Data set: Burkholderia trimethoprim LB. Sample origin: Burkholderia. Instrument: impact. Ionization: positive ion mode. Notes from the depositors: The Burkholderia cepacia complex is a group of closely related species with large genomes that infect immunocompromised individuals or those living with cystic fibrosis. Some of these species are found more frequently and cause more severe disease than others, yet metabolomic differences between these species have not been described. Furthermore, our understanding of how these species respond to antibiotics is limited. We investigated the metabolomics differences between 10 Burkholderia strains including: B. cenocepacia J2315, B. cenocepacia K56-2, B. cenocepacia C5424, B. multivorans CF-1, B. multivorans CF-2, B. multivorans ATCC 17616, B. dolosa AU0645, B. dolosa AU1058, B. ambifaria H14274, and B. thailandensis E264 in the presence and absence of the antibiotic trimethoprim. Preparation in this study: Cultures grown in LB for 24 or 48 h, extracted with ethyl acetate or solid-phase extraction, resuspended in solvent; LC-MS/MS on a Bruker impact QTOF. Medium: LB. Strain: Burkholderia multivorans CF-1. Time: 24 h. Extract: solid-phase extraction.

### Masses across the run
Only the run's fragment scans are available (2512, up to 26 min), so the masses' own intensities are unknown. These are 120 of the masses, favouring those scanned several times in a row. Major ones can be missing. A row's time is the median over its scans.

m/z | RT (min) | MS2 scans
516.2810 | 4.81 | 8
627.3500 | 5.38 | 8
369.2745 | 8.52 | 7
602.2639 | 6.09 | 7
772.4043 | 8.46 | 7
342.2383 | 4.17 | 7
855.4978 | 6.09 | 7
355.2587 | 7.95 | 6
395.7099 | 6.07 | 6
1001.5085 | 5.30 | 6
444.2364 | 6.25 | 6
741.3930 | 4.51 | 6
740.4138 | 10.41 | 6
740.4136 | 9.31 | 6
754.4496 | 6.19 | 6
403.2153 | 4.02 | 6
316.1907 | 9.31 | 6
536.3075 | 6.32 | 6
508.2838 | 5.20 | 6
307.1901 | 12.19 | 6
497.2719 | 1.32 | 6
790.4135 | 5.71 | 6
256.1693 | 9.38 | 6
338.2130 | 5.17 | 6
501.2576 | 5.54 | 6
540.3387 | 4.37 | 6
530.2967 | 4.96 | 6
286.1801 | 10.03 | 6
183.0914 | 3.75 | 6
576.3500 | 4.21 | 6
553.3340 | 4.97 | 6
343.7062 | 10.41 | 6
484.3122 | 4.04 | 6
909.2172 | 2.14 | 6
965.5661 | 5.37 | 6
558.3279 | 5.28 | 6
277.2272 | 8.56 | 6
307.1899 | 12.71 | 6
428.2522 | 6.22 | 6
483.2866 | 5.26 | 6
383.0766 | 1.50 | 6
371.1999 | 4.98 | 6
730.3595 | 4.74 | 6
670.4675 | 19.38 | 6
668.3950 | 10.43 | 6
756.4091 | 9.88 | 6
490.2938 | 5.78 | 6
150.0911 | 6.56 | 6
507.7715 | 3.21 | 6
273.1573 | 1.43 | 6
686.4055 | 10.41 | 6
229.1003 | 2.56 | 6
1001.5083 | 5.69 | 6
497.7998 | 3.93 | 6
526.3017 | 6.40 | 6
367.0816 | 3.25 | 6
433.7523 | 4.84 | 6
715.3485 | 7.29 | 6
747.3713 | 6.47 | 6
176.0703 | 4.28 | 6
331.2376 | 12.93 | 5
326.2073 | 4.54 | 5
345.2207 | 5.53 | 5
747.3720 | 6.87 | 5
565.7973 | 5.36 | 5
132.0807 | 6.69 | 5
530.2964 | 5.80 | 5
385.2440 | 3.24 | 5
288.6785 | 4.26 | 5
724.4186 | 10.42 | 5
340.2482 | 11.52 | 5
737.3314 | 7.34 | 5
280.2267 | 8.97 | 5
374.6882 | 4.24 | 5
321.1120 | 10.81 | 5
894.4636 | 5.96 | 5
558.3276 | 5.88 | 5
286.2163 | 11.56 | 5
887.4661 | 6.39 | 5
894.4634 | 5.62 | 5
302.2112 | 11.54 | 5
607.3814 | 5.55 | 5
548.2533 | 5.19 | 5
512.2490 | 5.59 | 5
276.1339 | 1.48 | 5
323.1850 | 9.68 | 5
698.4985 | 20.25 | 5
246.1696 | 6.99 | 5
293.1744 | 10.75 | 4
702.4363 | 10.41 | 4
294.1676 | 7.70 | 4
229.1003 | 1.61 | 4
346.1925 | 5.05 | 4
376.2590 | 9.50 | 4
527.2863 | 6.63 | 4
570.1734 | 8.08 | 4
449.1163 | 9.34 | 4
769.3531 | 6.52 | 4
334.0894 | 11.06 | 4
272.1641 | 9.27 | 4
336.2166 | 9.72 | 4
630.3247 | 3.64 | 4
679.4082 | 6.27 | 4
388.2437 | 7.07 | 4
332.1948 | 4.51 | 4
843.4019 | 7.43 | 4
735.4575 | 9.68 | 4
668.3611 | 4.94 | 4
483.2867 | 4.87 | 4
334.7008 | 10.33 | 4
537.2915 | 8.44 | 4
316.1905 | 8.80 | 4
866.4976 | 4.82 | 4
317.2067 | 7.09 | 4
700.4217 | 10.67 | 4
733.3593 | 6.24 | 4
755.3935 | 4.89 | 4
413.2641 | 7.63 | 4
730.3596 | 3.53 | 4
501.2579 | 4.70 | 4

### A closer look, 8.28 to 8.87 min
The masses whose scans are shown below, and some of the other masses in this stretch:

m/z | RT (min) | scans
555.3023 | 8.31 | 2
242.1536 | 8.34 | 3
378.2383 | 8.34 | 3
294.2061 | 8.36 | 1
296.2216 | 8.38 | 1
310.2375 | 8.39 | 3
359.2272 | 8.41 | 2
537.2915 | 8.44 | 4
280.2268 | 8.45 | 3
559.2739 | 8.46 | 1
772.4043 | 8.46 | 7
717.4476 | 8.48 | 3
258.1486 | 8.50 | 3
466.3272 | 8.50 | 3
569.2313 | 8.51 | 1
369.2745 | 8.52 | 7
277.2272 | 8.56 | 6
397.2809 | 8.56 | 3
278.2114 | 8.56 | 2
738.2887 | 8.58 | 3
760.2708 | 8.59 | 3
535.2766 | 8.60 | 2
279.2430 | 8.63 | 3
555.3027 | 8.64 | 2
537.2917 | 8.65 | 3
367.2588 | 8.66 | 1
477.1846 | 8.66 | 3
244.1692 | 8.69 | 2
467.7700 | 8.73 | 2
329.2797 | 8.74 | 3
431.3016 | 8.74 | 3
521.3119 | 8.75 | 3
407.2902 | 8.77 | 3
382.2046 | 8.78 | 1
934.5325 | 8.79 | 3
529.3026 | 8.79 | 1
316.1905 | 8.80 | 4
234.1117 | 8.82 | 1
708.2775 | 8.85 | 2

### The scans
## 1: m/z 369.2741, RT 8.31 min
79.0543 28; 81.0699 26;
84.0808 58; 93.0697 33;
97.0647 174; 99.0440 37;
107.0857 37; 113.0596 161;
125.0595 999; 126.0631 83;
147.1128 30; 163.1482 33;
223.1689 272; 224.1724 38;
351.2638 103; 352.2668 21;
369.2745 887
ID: C20H37N2O4+; most likely C20H36N2O4 as [M+H]+. No structure assigned.
Fragment ions:
- 369.2745: C20H37N2O4+ (precursor)
- 351.2638: C20H35N2O3+
- 223.1689: C14H23O2+
- 125.0595: C7H9O2+
- 113.0596: C6H9O2+
- 97.0647: C6H9O+
- 84.0808: C5H10N+

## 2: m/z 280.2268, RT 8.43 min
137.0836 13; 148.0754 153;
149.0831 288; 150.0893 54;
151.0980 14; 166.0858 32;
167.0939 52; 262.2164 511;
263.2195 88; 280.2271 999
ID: C17H30NO2+; most likely C17H29NO2 as [M+H]+. No structure assigned.
Fragment ions:
- 280.2271: C17H30NO2+ (precursor)
- 262.2164: C17H28NO+
- 167.0939: C9H13NO2+•
- 166.0858: C9H12NO2+
- 149.0831: C9H11NO+•
- 148.0754: C9H10NO+

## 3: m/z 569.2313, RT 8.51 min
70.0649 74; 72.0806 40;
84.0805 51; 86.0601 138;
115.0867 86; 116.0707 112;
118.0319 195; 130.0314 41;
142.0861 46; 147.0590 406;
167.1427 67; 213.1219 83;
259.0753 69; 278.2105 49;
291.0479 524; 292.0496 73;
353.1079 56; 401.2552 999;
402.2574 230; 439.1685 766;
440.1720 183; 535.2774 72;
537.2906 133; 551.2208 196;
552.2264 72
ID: Mass differences fit H2O to 551.2208. Low-mass fragments fit 167.1427 C11H19O+, 116.0707 C5H10NO2+, 115.0867 C5H11N2O+, 86.0601 C4H8NO+, 84.0805 C5H10N+, 70.0649 C4H8N+.

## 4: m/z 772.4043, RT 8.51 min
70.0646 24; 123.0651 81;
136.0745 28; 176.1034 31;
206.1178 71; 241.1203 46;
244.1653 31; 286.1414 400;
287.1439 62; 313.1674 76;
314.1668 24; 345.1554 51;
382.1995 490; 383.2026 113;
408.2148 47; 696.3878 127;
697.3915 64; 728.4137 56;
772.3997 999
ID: Mass differences fit CO2 to 728.4137. Low-mass fragments fit 123.0651 C4H11O4+.

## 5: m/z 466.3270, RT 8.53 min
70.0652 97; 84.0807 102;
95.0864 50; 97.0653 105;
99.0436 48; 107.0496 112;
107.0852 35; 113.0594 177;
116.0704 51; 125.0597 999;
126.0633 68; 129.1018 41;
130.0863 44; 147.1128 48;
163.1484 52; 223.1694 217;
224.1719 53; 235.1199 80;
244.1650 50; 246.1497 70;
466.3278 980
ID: Candidate ion formulas, none certain: C25H44N3O5+, score 0.58. The first would be C25H43N3O5 as [M+H]+. If C25H44N3O5+: assigned product ions: 246.1497 C15H20NO2+, 244.1650 C11H22N3O3+, 223.1694 C14H23O2+, 163.1484 C12H19+, 147.1128 C6H15N2O2+, 130.0863 C6H12NO2+, 129.1018 C6H13N2O+, 125.0597 C7H9O2+, 116.0704 C5H10NO2+, 113.0594 C6H9O2+, 107.0496 C7H7O+, 99.0436 C5H7O2+, 97.0653 C6H9O+, 95.0864 C7H11+, 84.0807 C5H10N+, 70.0652 C4H8N+.

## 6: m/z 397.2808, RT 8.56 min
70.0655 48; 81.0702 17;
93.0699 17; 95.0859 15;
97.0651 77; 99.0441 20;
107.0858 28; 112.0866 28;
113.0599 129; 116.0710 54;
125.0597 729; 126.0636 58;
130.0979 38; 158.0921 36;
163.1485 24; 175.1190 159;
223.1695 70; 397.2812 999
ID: Low-mass fragments fit 125.0597 C7H9O2+, 116.0710 C5H10NO2+, 113.0599 C6H9O2+, 97.0651 C6H9O+, 70.0655 C4H8N+. Candidate ion formulas, none certain: C20H37N4O4+, score 0.41.

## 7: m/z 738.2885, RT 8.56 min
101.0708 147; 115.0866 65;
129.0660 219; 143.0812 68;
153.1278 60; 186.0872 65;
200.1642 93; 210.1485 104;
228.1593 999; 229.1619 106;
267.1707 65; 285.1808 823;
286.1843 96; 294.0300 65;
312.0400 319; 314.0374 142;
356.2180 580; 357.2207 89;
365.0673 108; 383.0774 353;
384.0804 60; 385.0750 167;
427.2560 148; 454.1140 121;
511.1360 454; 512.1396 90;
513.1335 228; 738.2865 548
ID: Low-mass fragments fit 153.1278 C10H17O+, 143.0812 C6H11N2O2+, 129.0660 C5H9N2O2+, 115.0866 C5H11N2O+, 101.0708 C4H9N2O+. Candidate ion formulas, none certain: C38H48N3O8S2+, score 0.15.

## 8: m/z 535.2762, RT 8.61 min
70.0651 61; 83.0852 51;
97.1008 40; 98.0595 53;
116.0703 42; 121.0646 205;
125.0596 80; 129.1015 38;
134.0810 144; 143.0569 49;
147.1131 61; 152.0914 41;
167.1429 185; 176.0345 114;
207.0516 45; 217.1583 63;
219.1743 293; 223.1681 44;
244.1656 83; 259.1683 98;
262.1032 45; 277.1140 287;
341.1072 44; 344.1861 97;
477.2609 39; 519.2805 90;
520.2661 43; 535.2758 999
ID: Candidate ion formulas, none certain: C21H40ClN8O6+, score 0.66; C26H39N4O8+, score 0.34. The first would be C21H39ClN8O6 as [M+H]+. If C21H40ClN8O6+: fragments: 341.1072 C8H18ClN8O5+, 244.1656 C11H22N3O3+, 223.1681 C9H24ClN4+, 219.1743 C15H23O+, 217.1583 C15H21O+, 207.0516 C8H7N4O3+, 176.0345 C9H6NO3+, 167.1429 C11H19O+, 152.0914 C5H14NO4+, 147.1131 C6H15N2O2+, 143.0569 C4H7N4O2+, 134.0810 C5H12NO3+, 129.1015 C6H13N2O+, 121.0646 C8H9O+, 116.0703 C5H10NO2+, 98.0595 C5H8NO+, 97.1008 C7H13+, 83.0852 C6H11+, 70.0651 C4H8N+.

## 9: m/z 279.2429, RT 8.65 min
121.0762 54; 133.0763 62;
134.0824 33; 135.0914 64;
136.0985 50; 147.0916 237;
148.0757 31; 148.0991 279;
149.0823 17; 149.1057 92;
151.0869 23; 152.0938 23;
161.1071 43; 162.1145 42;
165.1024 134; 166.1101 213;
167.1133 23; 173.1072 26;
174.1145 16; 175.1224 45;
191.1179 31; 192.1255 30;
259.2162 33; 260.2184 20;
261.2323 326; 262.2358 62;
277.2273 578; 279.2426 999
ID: C17H31N2O+; most likely C17H30N2O as [M+H]+. No structure assigned.
Fragment ions:
- 279.2426: C17H31N2O+ (precursor)
- 261.2323: C17H29N2+
- 166.1101: C9H14N2O+•
- 165.1024: C9H13N2O+
- 148.0991: C9H12N2+•
- 148.0757: C9H10NO+
- 147.0916: C9H11N2+
- 135.0914: C8H11N2+
- 133.0763: C8H9N2+
- 121.0762: C7H9N2+

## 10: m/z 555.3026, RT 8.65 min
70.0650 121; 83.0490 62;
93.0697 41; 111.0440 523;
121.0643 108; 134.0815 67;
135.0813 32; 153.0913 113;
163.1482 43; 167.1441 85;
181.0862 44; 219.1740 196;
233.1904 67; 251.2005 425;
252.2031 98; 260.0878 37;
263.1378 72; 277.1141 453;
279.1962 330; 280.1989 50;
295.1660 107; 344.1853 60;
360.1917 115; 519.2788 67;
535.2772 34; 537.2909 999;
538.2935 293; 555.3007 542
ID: Low-mass fragments fit 153.0913 C9H13O2+, 134.0815 C5H12NO3+, 121.0643 C8H9O+, 111.0440 C6H7O2+, 83.0490 C5H7O+, 70.0650 C4H8N+. Candidate ion formulas, none certain: C26H43N4O9+, score 0.19.

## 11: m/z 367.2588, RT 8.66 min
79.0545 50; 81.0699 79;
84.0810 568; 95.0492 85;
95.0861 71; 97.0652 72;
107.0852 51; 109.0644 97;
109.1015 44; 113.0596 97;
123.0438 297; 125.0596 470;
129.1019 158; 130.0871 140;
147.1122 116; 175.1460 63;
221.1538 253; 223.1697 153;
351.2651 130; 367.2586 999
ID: C20H35N2O4+; most likely C20H34N2O4 as [M+H]+. No structure assigned.
Fragment ions:
- 367.2586: C20H35N2O4+ (precursor)
- 223.1697: C14H23O2+
- 221.1538: C14H21O2+
- 147.1122: C6H15N2O2+
- 130.0871: C6H12NO2+
- 129.1019: C6H13N2O+
- 125.0596: C7H9O2+
- 123.0438: C7H7O2+
- 113.0596: C6H9O2+
- 109.1015: C8H13+
- 109.0644: C7H9O+
- 107.0852: C8H11+
- 97.0652: C6H9O+
- 95.0861: C7H11+
- 95.0492: C6H7O+
- 84.0810: C5H10N+
- 81.0699: C6H9+
- 79.0545: C6H7+

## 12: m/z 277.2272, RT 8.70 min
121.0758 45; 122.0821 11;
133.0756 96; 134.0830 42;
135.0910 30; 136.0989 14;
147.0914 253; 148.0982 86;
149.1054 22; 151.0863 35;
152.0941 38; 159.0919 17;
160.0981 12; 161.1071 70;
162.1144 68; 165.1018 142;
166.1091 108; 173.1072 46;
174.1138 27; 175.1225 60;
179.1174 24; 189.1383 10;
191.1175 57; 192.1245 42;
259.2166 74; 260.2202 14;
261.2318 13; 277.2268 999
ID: Ion formula C17H29N2O+; adduct and structure open.
Fragment ions:
- 277.2268: C17H29N2O+ (precursor)
- 259.2166: C17H27N2+
- 191.1175: C11H15N2O+
- 189.1383: C12H17N2+
- 179.1174: C10H15N2O+
- 175.1225: C11H15N2+
- 166.1091: C9H14N2O+•
- 165.1018: C9H13N2O+
- 162.1144: C10H14N2+•
- 161.1071: C10H13N2+
- 152.0941: C8H12N2O+•
- 151.0863: C8H11N2O+
- 147.0914: C9H11N2+
- 135.0910: C8H11N2+
- 134.0830: C8H10N2+•
- 133.0756: C8H9N2+
- 121.0758: C7H9N2+

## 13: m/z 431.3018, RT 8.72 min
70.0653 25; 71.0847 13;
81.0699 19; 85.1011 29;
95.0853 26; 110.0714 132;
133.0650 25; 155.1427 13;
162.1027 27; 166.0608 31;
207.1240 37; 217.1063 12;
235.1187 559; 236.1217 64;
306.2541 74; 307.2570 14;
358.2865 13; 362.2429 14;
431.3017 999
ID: Low-mass fragments fit 110.0714 C5H8N3+, 85.1011 C6H13+.

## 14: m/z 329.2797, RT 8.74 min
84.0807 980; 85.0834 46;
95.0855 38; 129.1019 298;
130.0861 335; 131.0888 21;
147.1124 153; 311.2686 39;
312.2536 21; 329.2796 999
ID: Tentatively Lauroyl Lysine, CCCCCCCCCCCC(=O)NCCCCC(N)C(=O)O or a related isomer (C18H36N2O3, [M+H]+). Class: Carboxylic acids and derivatives.
Fragment ions:
- 329.2796: C18H37N2O3+ (precursor)
- 147.1124: C6H15N2O2+
- 130.0861: C6H12NO2+
- 129.1019: C6H13N2O+
- 84.0807: C5H10N+

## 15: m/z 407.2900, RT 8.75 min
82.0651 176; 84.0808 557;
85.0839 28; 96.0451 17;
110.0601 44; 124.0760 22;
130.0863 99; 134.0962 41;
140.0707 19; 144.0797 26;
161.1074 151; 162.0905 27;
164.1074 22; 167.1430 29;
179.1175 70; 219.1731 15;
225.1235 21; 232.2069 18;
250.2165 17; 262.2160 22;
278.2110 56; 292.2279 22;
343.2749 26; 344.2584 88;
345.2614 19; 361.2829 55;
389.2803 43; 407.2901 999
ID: C23H39N2O4+; most likely C23H38N2O4 as [M+H]+. No structure assigned.
Fragment ions:
- 407.2901: C23H39N2O4+ (precursor)
- 389.2803: C23H37N2O3+
- 344.2584: C22H34NO2+
- 343.2749: C22H35N2O+
- 278.2110: C17H28NO2+
- 179.1175: C10H15N2O+
- 167.1430: C11H19O+
- 162.0905: C10H12NO+
- 161.1074: C10H13N2+
- 134.0962: C9H12N+
- 130.0863: C6H12NO2+
- 110.0601: C6H8NO+
- 84.0808: C5H10N+
- 82.0651: C5H8N+

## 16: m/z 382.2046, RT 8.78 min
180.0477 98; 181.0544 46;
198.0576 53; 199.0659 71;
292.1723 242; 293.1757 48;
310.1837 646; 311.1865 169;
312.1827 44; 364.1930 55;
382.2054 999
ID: Candidate ion formulas, none certain: C20H32NO4S+, score 0.62. If C20H32NO4S+: peaks explained: 364.1930 C20H30NO3S+, 310.1837 C17H28NO2S+, 292.1723 C17H26NOS+, 198.0576 C9H12NO2S+, 180.0477 C9H10NOS+.

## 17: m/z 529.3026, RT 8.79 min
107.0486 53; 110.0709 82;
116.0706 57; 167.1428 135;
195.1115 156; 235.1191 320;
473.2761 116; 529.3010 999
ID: Low-mass fragments fit 167.1428 C11H19O+, 116.0706 C5H10NO2+, 110.0709 C5H8N3+.

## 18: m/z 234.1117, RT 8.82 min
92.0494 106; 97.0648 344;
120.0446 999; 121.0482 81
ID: C13H16NO3+; most likely C13H15NO3 as [M+H]+. No structure assigned. Class: Benzene and substituted derivatives.
Fragment ions:
- 120.0446: C7H6NO+
- 97.0648: C6H9O+
- 92.0494: C6H6N+
Candidates for C13H15NO3 [M+H]+, with the chance of each:
- 2-(hex-2-enoylamino)benzoic acid, CCCC=CC(=O)Nc1ccccc1C(=O)O (23%)
- something else (77%)

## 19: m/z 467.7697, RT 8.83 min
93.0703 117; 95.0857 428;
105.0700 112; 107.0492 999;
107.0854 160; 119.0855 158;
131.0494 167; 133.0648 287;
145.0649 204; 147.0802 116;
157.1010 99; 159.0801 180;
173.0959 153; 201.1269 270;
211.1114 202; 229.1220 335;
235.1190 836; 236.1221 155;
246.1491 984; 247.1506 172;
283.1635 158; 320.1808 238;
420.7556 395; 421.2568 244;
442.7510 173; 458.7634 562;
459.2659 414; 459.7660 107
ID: Low-mass fragments fit 157.1010 C12H13+, 119.0855 C9H11+, 107.0854 C8H11+, 107.0492 C7H7O+, 105.0700 C8H9+, 95.0857 C7H11+, 93.0703 C7H9+.

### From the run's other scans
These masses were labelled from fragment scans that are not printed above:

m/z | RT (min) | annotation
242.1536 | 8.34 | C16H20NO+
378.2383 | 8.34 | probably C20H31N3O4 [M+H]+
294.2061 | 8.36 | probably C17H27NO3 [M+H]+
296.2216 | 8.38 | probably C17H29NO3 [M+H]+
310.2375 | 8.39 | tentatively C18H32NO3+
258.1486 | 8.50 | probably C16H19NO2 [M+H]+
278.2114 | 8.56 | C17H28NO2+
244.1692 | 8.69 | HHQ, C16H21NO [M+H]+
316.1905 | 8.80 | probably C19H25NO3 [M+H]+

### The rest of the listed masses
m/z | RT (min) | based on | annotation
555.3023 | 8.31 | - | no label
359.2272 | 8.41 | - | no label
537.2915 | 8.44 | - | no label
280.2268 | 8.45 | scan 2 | probably C17H29NO2 [M+H]+
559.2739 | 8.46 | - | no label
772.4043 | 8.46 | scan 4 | no label
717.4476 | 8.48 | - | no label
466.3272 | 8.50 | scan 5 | no label
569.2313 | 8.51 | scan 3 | no label
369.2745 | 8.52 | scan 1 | probably C20H36N2O4 [M+H]+
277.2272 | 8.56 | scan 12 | C17H29N2O+
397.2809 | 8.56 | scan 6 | no label
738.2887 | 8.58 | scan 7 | no label
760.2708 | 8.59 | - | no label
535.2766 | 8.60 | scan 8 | no label
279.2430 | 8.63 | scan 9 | probably C17H30N2O [M+H]+
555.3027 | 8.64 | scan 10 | no label
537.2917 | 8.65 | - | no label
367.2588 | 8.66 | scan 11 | probably C20H34N2O4 [M+H]+
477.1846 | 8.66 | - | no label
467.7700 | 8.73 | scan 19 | no label
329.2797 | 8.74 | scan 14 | tentatively Lauroyl Lysine or an isomer, C18H36N2O3 [M+H]+
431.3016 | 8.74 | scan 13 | no label
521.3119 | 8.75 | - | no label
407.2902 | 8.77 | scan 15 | probably C23H38N2O4 [M+H]+
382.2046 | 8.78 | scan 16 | no label
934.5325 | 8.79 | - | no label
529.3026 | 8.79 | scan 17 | no label
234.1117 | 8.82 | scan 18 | probably C13H15NO3 [M+H]+
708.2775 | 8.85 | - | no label